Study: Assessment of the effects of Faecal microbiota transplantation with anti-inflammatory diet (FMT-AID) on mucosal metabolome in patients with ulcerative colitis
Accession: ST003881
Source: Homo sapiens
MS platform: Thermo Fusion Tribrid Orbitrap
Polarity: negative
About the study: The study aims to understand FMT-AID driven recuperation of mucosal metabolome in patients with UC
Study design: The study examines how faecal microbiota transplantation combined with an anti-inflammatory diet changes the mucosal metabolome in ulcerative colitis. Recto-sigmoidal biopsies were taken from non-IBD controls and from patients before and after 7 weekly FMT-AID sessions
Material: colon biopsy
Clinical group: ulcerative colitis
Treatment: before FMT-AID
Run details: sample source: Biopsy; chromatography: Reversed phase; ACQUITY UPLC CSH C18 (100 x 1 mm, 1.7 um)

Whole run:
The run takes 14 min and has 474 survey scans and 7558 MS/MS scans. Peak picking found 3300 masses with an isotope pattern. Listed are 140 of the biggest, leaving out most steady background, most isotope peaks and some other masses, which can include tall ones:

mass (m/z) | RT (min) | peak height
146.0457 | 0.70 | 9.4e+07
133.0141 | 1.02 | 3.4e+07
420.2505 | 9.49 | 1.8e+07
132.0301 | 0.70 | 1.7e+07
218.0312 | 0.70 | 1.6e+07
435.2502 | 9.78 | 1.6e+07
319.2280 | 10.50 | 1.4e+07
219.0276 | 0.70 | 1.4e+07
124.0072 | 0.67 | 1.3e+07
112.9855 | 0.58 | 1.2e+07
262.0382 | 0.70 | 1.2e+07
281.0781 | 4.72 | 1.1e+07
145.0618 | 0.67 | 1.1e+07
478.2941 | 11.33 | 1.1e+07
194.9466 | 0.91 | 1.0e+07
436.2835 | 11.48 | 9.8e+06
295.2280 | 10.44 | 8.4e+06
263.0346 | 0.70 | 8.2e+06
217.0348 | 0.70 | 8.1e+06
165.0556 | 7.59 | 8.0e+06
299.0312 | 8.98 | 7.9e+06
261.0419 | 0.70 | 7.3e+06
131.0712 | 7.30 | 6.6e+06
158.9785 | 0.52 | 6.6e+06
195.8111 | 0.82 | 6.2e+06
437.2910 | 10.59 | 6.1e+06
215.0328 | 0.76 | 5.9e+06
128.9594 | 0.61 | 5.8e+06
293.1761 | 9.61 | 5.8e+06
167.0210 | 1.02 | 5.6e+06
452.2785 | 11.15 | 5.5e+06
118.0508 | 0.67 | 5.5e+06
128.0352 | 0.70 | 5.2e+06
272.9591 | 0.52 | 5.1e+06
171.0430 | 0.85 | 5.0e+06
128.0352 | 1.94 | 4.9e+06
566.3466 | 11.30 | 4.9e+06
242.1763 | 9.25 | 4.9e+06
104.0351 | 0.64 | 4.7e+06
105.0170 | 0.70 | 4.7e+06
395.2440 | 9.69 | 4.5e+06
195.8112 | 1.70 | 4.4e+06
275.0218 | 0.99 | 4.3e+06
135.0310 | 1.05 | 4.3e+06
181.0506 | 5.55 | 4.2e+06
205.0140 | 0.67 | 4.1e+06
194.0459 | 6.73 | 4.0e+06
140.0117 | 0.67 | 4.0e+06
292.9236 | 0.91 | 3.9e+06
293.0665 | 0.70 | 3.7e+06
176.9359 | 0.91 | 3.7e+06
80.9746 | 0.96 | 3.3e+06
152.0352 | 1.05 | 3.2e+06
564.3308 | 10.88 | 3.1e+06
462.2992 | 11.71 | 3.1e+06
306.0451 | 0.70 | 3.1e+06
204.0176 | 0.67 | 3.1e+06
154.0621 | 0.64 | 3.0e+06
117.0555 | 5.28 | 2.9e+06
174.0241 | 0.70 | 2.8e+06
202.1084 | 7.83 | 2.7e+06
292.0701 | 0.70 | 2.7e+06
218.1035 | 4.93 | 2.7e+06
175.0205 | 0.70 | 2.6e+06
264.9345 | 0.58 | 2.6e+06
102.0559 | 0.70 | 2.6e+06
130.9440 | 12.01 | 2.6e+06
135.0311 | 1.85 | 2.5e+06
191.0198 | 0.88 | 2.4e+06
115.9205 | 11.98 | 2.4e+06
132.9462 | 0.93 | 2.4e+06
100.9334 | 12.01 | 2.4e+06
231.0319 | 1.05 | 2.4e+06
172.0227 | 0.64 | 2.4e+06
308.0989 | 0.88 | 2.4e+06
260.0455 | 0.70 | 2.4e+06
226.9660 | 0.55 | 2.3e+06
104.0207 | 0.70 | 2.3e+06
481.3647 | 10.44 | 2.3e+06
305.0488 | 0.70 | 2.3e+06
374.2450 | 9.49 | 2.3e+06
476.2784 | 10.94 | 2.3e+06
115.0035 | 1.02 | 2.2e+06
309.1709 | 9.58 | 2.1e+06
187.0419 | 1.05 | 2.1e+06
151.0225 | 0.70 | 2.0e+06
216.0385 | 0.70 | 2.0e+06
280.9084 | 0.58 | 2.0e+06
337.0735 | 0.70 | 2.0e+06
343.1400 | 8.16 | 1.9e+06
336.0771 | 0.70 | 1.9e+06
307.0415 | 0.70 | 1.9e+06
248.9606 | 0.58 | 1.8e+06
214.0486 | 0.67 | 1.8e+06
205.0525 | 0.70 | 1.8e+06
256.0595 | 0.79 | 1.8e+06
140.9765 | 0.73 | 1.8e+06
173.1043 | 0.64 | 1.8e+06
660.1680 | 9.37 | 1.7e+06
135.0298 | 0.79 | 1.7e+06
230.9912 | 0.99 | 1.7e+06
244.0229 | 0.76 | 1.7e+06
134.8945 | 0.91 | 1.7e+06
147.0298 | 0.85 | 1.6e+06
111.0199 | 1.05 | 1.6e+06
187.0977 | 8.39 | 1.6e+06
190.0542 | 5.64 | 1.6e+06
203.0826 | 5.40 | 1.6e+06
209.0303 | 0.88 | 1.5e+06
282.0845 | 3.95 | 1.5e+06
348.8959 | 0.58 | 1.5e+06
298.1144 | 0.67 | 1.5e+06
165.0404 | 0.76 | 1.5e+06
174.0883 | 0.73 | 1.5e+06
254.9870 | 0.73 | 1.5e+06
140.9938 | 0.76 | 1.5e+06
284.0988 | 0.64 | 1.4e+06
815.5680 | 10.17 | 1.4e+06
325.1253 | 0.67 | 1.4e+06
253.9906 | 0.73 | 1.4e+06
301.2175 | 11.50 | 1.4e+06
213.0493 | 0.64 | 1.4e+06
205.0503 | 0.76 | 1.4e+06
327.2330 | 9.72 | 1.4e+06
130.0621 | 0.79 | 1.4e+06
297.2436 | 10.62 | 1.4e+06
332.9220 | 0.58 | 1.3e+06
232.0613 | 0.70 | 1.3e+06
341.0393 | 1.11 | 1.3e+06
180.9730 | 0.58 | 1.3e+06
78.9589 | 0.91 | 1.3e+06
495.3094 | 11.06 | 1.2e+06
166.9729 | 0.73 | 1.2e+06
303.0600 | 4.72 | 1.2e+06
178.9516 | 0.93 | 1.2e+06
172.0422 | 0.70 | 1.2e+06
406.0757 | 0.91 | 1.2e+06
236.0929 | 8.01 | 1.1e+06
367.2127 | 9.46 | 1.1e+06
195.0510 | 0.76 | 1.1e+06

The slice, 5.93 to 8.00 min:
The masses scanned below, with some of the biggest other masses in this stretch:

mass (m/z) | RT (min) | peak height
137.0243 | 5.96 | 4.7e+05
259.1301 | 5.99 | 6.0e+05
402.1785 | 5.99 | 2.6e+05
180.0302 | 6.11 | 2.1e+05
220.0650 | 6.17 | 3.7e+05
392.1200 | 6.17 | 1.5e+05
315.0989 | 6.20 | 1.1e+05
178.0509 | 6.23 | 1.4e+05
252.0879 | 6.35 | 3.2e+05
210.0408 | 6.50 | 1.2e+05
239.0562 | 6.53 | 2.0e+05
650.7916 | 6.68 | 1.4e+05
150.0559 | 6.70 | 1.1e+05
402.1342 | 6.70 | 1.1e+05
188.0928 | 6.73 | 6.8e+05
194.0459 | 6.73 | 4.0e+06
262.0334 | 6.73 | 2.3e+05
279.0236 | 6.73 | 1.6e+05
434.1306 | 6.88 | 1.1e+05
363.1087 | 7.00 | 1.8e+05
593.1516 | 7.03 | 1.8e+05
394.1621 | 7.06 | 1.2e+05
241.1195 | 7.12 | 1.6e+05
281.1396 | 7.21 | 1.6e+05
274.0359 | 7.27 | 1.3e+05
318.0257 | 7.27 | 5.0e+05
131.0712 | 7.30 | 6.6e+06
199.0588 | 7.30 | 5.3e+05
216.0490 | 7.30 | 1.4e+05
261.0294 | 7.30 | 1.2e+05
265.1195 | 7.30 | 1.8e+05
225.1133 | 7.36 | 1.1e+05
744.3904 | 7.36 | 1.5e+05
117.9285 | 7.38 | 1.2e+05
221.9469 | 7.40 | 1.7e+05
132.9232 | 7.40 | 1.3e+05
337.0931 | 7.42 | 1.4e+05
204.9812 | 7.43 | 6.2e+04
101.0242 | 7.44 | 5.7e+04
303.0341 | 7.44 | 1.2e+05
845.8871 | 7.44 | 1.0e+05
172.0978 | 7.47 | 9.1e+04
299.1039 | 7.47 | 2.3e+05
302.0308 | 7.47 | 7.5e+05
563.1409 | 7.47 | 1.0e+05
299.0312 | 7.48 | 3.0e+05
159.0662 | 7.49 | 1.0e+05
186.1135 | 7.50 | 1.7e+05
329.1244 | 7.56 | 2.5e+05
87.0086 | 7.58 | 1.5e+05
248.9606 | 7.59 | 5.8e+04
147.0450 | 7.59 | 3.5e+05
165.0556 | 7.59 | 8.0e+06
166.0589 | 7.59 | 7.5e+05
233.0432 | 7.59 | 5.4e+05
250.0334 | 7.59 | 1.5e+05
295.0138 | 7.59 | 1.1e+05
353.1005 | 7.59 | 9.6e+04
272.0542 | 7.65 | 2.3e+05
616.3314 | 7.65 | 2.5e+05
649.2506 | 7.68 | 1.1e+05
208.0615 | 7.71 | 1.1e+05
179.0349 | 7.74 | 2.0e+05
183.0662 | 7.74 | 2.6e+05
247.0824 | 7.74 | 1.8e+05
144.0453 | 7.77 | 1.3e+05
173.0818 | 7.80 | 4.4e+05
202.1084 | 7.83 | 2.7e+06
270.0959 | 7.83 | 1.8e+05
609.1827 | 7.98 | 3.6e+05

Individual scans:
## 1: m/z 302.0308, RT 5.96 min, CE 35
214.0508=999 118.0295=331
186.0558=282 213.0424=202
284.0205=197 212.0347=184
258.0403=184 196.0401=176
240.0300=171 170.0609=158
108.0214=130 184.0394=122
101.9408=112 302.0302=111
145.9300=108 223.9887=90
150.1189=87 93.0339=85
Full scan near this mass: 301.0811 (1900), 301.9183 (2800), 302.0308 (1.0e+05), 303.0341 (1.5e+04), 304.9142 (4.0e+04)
Likely formula C14H9NO7 ([M-H]-, ion C14H8NO7-). Confidence 0.97.
Peak formulas, by exact mass:
302.0302 C14H8NO7- precursor
258.0403 C13H8NO5- (CO2 lost)
214.0508 C12H8NO3- (C2O4 lost)
213.0424 C12H7NO3-•
186.0558 C11H8NO2-
184.0394 C11H6NO2-
170.0609 C11H8NO-
118.0295 C7H4NO-
108.0214 C6H4O2-•

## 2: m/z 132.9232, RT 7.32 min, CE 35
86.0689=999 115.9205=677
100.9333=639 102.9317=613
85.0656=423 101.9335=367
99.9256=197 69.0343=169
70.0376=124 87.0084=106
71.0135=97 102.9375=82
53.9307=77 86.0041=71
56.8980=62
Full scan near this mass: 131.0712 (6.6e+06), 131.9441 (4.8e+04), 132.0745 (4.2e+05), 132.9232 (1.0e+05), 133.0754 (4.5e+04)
Reads as inorganic or metal-containing ion. Confidence 0.80.

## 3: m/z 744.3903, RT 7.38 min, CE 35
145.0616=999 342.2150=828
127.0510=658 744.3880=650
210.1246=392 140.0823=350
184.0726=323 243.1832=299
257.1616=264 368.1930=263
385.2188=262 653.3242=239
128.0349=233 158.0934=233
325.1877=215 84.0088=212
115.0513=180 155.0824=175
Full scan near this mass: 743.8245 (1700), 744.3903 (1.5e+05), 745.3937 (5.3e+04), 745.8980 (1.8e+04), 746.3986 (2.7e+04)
Precursor loses C3H9NO2 to 653.3242. No formula scored well. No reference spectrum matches.

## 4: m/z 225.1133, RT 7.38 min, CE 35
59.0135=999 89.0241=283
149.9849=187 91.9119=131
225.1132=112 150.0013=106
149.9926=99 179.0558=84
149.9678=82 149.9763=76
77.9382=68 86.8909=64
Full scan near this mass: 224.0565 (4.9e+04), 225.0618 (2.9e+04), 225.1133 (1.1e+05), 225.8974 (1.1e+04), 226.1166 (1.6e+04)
Tentative composition C12H17O4-. This scan alone may not settle the call. Confidence 0.77.
Peak formulas, by exact mass:
225.1132 C12H17O4- precursor
89.0241 C3H5O3-
59.0135 C2H3O2-

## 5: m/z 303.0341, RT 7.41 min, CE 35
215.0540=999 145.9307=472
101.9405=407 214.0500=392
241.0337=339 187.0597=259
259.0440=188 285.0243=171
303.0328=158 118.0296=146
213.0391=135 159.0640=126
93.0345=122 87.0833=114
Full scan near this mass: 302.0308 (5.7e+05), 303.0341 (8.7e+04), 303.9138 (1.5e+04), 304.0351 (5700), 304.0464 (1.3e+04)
Tentative composition C14H8NO7-. What was isolated is the M+1 isotope of that ion.

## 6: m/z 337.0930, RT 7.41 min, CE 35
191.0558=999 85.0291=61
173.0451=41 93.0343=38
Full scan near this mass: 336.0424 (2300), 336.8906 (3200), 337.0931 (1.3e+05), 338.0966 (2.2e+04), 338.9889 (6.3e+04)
Tentatively O=C(C=Cc1ccc(O)cc1)OC1CC(O)(C(=O)O)CC(O)C1O (C16H18O8, [M-H]-). Confidence 0.59.
Peak formulas, by exact mass:
191.0558 C7H11O6-
173.0451 C7H9O5-
85.0291 C4H5O2-
Ranked candidates for C16H18O8 [M-H]-:
O=C(C=Cc1ccc(O)cc1)OC1CC(O)(C(=O)O)CC(O)C1O 59%
O=C(C=Cc1ccc(O)cc1)OC1(C(=O)O)CC(O)C(O)C(O)C1 8%
4-P-Coumaroylquinic acid, O=C(C=Cc1ccc(O)cc1)OC1C(O)CC(O)(C(=O)O)CC1O 3%
something else 30%

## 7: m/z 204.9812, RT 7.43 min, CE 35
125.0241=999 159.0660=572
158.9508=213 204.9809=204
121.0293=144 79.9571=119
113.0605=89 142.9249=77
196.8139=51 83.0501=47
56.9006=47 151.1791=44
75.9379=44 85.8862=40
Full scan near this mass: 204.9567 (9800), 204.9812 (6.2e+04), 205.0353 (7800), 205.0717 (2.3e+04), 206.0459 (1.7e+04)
The ion is C6H5O6S-. Confidence 1.00.
Peak formulas, by exact mass:
204.9809 C6H5O6S- precursor
125.0241 C6H5O3- (SO3 lost)

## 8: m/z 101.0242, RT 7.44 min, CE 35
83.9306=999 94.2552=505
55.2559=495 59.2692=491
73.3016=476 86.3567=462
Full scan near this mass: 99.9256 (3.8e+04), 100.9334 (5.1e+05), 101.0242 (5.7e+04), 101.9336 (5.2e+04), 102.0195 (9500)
Tentative composition C4H5O3-. Possibly formed in the source. The spectrum may be mixed.

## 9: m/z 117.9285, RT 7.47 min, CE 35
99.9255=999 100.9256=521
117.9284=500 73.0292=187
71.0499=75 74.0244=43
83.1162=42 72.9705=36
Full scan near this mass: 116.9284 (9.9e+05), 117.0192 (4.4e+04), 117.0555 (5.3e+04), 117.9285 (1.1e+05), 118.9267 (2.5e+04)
Reads as inorganic or metal-containing ion. Confidence 0.80.

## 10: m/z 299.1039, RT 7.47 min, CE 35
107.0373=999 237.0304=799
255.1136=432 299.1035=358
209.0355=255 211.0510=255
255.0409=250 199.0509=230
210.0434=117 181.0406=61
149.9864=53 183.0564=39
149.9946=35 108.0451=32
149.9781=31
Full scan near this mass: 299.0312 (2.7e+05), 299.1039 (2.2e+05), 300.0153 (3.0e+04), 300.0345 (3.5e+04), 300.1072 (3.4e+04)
Likely formula C16H16N2O4 ([M-H]-, ion C16H15N2O4-). Confidence 0.95.
Peak formulas, by exact mass:
299.1035 C16H15N2O4- precursor
255.1136 C15H15N2O2- (CO2 lost)
255.0409 C13H7N2O4- (C3H8 lost)
211.0510 C12H7N2O2- (C4H8O2 lost)
199.0509 C11H7N2O2-
107.0373 C6H5NO-•
Ranked candidates for C16H16N2O4 [M-H]-:
NPPB, O=C(O)c1cc([N+](=O)[O-])ccc1NCCCc1ccccc1 22%
something else 78%

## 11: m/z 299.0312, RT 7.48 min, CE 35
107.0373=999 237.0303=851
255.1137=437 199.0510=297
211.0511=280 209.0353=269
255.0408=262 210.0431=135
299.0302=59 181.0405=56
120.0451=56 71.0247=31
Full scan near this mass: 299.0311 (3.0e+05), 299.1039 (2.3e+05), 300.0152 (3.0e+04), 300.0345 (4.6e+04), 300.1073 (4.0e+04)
Likely formula C14H8N2O6 ([M-H]-, ion C14H7N2O6-). Confidence 0.94.
Peak formulas, by exact mass:
299.0302 C14H7N2O6- precursor
255.0408 C13H7N2O4- (CO2 lost)
211.0511 C12H7N2O2- (C2O4 lost)
199.0510 C11H7N2O2- (C3O4 lost)
Ranked candidates for C14H8N2O6 [M-H]-:
Cinnabarinic acid, Nc1c(C(=O)O)c2nc3c(C(=O)O)cccc3oc-2cc1=O 50%
something else 50%

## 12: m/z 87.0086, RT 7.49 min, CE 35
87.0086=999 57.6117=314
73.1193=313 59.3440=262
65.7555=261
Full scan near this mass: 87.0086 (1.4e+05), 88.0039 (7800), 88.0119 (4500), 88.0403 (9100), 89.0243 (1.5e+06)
Tentative composition C3H3O3-. This scan alone may not settle the call. Some main peaks are unassigned, so the spectrum may be mixed.

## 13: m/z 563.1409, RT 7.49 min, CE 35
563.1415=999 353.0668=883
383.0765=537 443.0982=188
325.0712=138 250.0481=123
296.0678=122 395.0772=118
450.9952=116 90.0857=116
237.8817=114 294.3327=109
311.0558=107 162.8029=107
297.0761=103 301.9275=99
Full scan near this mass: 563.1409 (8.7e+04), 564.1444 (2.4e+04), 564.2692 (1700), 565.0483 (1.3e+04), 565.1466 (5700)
Likely formula C26H28O14 ([M-H]-, ion C26H27O14-). Confidence 0.96.
Peak formulas, by exact mass:
563.1415 C26H27O14- precursor
443.0982 C22H19O10-
395.0772 C21H15O8-
383.0765 C20H15O8-
353.0668 C19H13O7-
325.0712 C18H13O6-
311.0558 C17H11O6-
297.0761 C17H13O5-
296.0678 C17H12O5-•
250.0481 C12H10O6-•

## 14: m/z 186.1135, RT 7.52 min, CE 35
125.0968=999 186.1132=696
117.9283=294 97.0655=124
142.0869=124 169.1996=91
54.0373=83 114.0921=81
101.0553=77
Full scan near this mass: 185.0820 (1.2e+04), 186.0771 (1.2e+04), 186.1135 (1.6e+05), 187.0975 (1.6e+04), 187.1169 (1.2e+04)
The ion is C9H16NO3-. Confidence 0.92.
Peak formulas, by exact mass:
186.1132 C9H16NO3- precursor
142.0869 C7H12NO2- (C2H4O lost)
125.0968 C8H13O- (CH3NO2 lost)
114.0921 C6H12NO- (C3H4O2 lost)
97.0655 C6H9O- (C3H7NO2 lost)

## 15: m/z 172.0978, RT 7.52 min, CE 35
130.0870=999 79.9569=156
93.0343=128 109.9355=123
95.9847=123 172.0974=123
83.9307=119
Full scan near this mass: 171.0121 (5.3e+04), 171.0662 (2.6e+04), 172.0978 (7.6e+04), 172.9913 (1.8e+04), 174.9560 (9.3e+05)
Likely formula C8H15NO3 ([M-H]-, ion C8H14NO3-). Confidence 0.97.
Peak formulas, by exact mass:
172.0974 C8H14NO3- precursor
130.0870 C6H12NO2- (C2H2O lost)
93.0343 C6H5O-
Ranked candidates for C8H15NO3 [M-H]-:
N-acetyl-l-leucine, CC(=O)NC(CC(C)C)C(=O)O 32%
N-Acetyl-allo-isoleucine, CCC(C)C(NC(C)=O)C(=O)O 10%
N-acetyl-d-norleucine, CCCCC(NC(C)=O)C(=O)O 7%
something else 51%

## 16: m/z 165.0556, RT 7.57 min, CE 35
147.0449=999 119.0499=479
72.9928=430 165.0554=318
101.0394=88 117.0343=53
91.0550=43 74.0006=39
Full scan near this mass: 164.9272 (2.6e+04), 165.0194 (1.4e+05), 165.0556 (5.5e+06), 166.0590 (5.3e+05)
C9H10O3, seen as [M-H]-. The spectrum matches 3-phenyllactic acid, O=C(O)C(O)Cc1ccccc1 (MSI level 2). No standard was run, so an isomer is possible.
Peak formulas, by exact mass:
165.0554 C9H9O3- precursor
147.0449 C9H7O2- (H2O lost)
119.0499 C8H7O- (CH2O2 lost)
117.0343 C8H5O- (CH4O2 lost)
101.0394 C8H5- (CH2O2 + H2O lost)
91.0550 C7H7- (*Cc1ccccc1)
72.9928 C2HO3- (C7H8 lost)

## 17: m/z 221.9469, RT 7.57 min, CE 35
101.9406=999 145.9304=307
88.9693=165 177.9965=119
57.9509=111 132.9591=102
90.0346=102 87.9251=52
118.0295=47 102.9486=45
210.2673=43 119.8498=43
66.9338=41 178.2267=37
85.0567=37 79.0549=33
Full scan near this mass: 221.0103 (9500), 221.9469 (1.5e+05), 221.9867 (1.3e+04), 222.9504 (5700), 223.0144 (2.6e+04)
Reads as inorganic or metal-containing ion. Confidence 0.80.

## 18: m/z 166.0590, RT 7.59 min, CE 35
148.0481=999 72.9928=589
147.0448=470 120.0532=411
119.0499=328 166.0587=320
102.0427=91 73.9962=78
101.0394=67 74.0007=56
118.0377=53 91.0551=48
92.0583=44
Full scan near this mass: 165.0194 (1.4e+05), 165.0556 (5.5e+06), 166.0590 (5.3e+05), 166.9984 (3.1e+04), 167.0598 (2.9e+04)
The ion is C9H9O3-. What was isolated is the M+1 isotope of that ion.

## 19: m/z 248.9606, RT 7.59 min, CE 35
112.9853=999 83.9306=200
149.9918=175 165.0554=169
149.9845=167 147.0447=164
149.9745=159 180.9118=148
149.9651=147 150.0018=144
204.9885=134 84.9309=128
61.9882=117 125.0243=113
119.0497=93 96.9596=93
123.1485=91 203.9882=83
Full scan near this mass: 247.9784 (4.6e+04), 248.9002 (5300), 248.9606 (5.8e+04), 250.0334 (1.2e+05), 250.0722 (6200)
Reads as inorganic or metal-containing ion. This scan alone may not settle the call. Confidence 0.78.

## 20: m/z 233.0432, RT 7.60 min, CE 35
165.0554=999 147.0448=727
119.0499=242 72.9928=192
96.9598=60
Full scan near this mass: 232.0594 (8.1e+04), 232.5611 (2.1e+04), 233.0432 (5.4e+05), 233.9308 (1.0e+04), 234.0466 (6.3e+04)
Appears at about the same time as scan 16, and the two masses fit one molecule, C9H10O3, as [M-H]- there and [M-H+HCOONa]- here. From this scan alone: Likely 3-(3-Hydroxyphenyl)propionic acid, O=C(O)CCc1cccc(O)c1 (C9H10O3, [M-H+HCOONa]-). Another ion of the same compound would help confirm this. Confidence 0.78.
Peak formulas, by exact mass:
165.0554 C9H9O3- (CHNaO2 lost)
147.0448 C9H7O2- (CH3NaO3 lost)
119.0499 C8H7O- (*CCc1cccc(O)c1)
72.9928 C2HO3-

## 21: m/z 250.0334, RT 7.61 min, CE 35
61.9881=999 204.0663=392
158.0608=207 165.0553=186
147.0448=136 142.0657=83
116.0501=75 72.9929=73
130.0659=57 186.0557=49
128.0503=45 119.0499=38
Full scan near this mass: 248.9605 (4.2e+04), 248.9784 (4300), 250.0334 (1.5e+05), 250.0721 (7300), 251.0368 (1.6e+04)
No formula scored well. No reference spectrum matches.

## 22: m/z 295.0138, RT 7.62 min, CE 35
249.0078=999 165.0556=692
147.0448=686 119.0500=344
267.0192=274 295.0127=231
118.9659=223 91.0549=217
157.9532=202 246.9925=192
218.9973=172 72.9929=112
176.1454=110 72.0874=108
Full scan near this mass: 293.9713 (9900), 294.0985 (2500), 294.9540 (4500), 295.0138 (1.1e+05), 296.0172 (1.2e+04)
Precursor loses CO to 267.0192, CH2O2 to 249.0078. Candidate ion formulas, none certain: C9H13O7P2- 0.36. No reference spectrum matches.

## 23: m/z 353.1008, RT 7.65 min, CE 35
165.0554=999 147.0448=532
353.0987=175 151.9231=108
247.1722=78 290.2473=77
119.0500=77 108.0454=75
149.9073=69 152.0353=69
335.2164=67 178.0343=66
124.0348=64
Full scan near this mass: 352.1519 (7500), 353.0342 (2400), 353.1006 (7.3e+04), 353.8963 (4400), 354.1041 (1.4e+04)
Appears at about the same time as scan 16, and together they fit one molecule, C9H10O3, as [M-H]- there and [2M+Na-2H]- here. Without that clue: No formula scored well. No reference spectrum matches.

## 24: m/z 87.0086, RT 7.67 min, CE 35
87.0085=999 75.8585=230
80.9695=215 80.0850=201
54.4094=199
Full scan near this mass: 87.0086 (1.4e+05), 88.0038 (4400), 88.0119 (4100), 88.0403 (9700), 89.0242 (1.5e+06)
The ion is C3H3O3-. Possibly formed in the source.

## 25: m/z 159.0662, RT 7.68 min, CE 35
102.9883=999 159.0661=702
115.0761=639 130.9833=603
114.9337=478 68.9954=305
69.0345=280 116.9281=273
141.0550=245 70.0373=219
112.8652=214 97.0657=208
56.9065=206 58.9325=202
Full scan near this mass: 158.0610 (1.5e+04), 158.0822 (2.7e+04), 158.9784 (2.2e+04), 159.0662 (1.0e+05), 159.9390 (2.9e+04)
The ion is C7H11O4-. Some main peaks are unassigned, so the spectrum may be mixed.

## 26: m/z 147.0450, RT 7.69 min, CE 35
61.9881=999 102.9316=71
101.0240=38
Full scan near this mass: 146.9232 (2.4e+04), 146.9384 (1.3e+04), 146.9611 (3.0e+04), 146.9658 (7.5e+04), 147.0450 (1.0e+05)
Appears at about the same time as scan 16, whose fragments include this mass, so it may be a piece formed before the scan. Without that clue: Tentative composition C9H7O2-. Another ion of the same compound would help confirm this. Some main peaks are unassigned, so the spectrum may be mixed. The spectrum may be mixed.

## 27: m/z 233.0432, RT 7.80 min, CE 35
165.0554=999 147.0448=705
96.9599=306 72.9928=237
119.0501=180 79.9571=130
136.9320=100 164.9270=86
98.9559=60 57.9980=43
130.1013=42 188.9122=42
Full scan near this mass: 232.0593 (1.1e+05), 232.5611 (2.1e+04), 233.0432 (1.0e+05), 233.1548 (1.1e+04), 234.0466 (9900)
This mass peaks at the same time as that of scan 16, and together they fit one molecule, C9H10O3, as [M-H]- there and [M-H+HCOONa]- here. That would make the ion C10H10NaO5-.
Peak formulas, by exact mass:
165.0554 C9H9O3- (CHNaO2 lost)
147.0448 C9H7O2- (CH3NaO3 lost)
119.0501 C8H7O-
72.9928 C2HO3-

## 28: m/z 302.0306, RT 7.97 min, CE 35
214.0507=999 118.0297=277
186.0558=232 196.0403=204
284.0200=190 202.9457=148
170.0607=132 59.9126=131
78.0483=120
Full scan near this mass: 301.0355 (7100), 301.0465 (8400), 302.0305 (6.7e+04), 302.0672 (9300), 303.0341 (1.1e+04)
Likely formula C14H9NO7 ([M-H]-, ion C14H8NO7-). Confidence 0.91.
Peak formulas, by exact mass:
214.0507 C12H8NO3- (C2O4 lost)
186.0558 C11H8NO2-
170.0607 C11H8NO-
118.0297 C7H4NO-

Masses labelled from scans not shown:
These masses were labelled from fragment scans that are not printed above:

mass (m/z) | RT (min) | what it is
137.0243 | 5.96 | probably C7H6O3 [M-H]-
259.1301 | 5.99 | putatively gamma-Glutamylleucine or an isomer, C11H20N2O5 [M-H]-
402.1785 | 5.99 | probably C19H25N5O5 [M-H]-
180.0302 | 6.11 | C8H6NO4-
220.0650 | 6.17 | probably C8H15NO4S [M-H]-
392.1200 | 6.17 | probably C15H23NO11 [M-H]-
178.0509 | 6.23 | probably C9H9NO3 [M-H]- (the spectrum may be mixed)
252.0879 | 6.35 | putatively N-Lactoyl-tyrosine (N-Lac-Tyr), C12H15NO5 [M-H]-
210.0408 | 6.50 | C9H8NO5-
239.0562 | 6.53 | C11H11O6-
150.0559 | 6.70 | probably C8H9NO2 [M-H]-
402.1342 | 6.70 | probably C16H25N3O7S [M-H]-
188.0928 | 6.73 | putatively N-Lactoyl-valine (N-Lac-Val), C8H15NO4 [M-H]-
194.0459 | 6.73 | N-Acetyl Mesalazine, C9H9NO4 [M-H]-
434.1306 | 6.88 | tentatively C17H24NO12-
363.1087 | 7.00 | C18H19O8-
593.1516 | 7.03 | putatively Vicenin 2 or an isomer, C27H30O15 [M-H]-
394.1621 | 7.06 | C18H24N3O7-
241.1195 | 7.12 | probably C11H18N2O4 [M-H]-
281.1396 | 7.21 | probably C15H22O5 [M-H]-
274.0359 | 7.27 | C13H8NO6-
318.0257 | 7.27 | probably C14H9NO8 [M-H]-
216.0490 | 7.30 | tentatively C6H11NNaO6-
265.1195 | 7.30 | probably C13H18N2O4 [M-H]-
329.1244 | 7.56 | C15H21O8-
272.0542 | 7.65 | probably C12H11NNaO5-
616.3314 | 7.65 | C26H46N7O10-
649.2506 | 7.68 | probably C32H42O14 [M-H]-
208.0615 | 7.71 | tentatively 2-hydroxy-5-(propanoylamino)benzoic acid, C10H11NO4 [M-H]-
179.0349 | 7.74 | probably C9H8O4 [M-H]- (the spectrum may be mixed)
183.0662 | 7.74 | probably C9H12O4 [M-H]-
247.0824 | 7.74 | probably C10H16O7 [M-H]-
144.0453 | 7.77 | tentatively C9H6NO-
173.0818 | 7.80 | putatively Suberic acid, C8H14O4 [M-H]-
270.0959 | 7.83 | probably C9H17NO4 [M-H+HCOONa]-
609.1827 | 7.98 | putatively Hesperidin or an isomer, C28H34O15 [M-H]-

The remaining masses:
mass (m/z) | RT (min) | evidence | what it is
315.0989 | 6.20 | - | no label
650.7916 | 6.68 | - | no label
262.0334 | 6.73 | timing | probably [M-H+HCOONa]- of the molecule that gives 194.0459 (N-Acetyl Mesalazine)
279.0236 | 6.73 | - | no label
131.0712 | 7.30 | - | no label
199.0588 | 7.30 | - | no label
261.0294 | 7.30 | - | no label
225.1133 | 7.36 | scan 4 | tentatively C12H17O4-
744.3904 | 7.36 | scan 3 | no label
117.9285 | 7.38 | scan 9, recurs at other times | probably an inorganic or metal-containing ion (perhaps background, or a peak's tail)
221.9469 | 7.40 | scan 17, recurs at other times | probably an inorganic or metal-containing ion (perhaps background, or a peak's tail)
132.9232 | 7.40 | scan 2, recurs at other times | probably an inorganic or metal-containing ion (perhaps background, or a peak's tail)
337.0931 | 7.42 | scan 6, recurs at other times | tentatively O=C(C=Cc1ccc(O)cc1)OC1CC(O)(C(=O)O)CC(O)C1O, C16H18O8 [M-H]- (perhaps background, or a peak's tail)
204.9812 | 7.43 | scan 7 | C6H5O6S-
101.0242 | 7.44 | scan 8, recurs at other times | tentatively C4H5O3- (the spectrum may be mixed) (perhaps background, or a peak's tail)
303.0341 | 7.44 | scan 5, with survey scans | probably an isotope peak of 302.0308
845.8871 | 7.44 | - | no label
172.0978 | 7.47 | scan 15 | probably C8H15NO3 [M-H]-
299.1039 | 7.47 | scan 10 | probably C16H16N2O4 [M-H]-
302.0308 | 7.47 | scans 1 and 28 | probably C14H9NO7 [M-H]-
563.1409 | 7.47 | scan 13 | probably C26H28O14 [M-H]-
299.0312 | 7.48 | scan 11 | probably C14H8N2O6 [M-H]-
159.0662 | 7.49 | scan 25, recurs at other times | probably C7H11O4- (the spectrum may be mixed) (perhaps background, or a peak's tail)
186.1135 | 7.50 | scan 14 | C9H16NO3-
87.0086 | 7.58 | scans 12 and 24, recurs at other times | tentatively C3H3O3- (the spectrum may be mixed) (perhaps background, or a peak's tail)
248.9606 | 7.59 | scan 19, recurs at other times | probably an inorganic or metal-containing ion (perhaps background, or a peak's tail)
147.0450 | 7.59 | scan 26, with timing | C9H7O2-, probably an in-source fragment of the molecule that gives 165.0556 (putatively 3-phenyllactic acid)
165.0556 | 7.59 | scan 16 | putatively 3-phenyllactic acid, C9H10O3 [M-H]-
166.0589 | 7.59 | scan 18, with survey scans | probably an isotope peak of 165.0556
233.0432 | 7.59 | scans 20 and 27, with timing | likely 3-(3-Hydroxyphenyl)propionic acid, C9H10O3 [M-H+HCOONa]-, though it may just be [M-H+HCOONa]- of the molecule that gives 165.0556 (putatively 3-phenyllactic acid)
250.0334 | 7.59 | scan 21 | no label
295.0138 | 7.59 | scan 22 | no label
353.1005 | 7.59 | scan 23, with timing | probably [2M+Na-2H]- of the molecule that gives 165.0556 (putatively 3-phenyllactic acid)
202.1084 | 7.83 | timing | probably [M-H]- of the molecule that gives 270.0959 (C9H17NO4)

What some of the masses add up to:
- At 6.73 min, 2 masses probably come from one molecule, N-Acetyl Mesalazine (C9H9NO4): 194.0459 [M-H]- and 262.0334 [M-H+HCOONa]-.
- At 7.59 min, 3 masses probably come from one molecule, putatively 3-phenyllactic acid (C9H10O3): 165.0556 [M-H]-, 353.1005 [2M+Na-2H]- and 147.0450 fragment.
- At 7.83 min, 2 masses probably come from one molecule, C9H17NO4: 270.0959 [M-H+HCOONa]- and 202.1084 [M-H]-.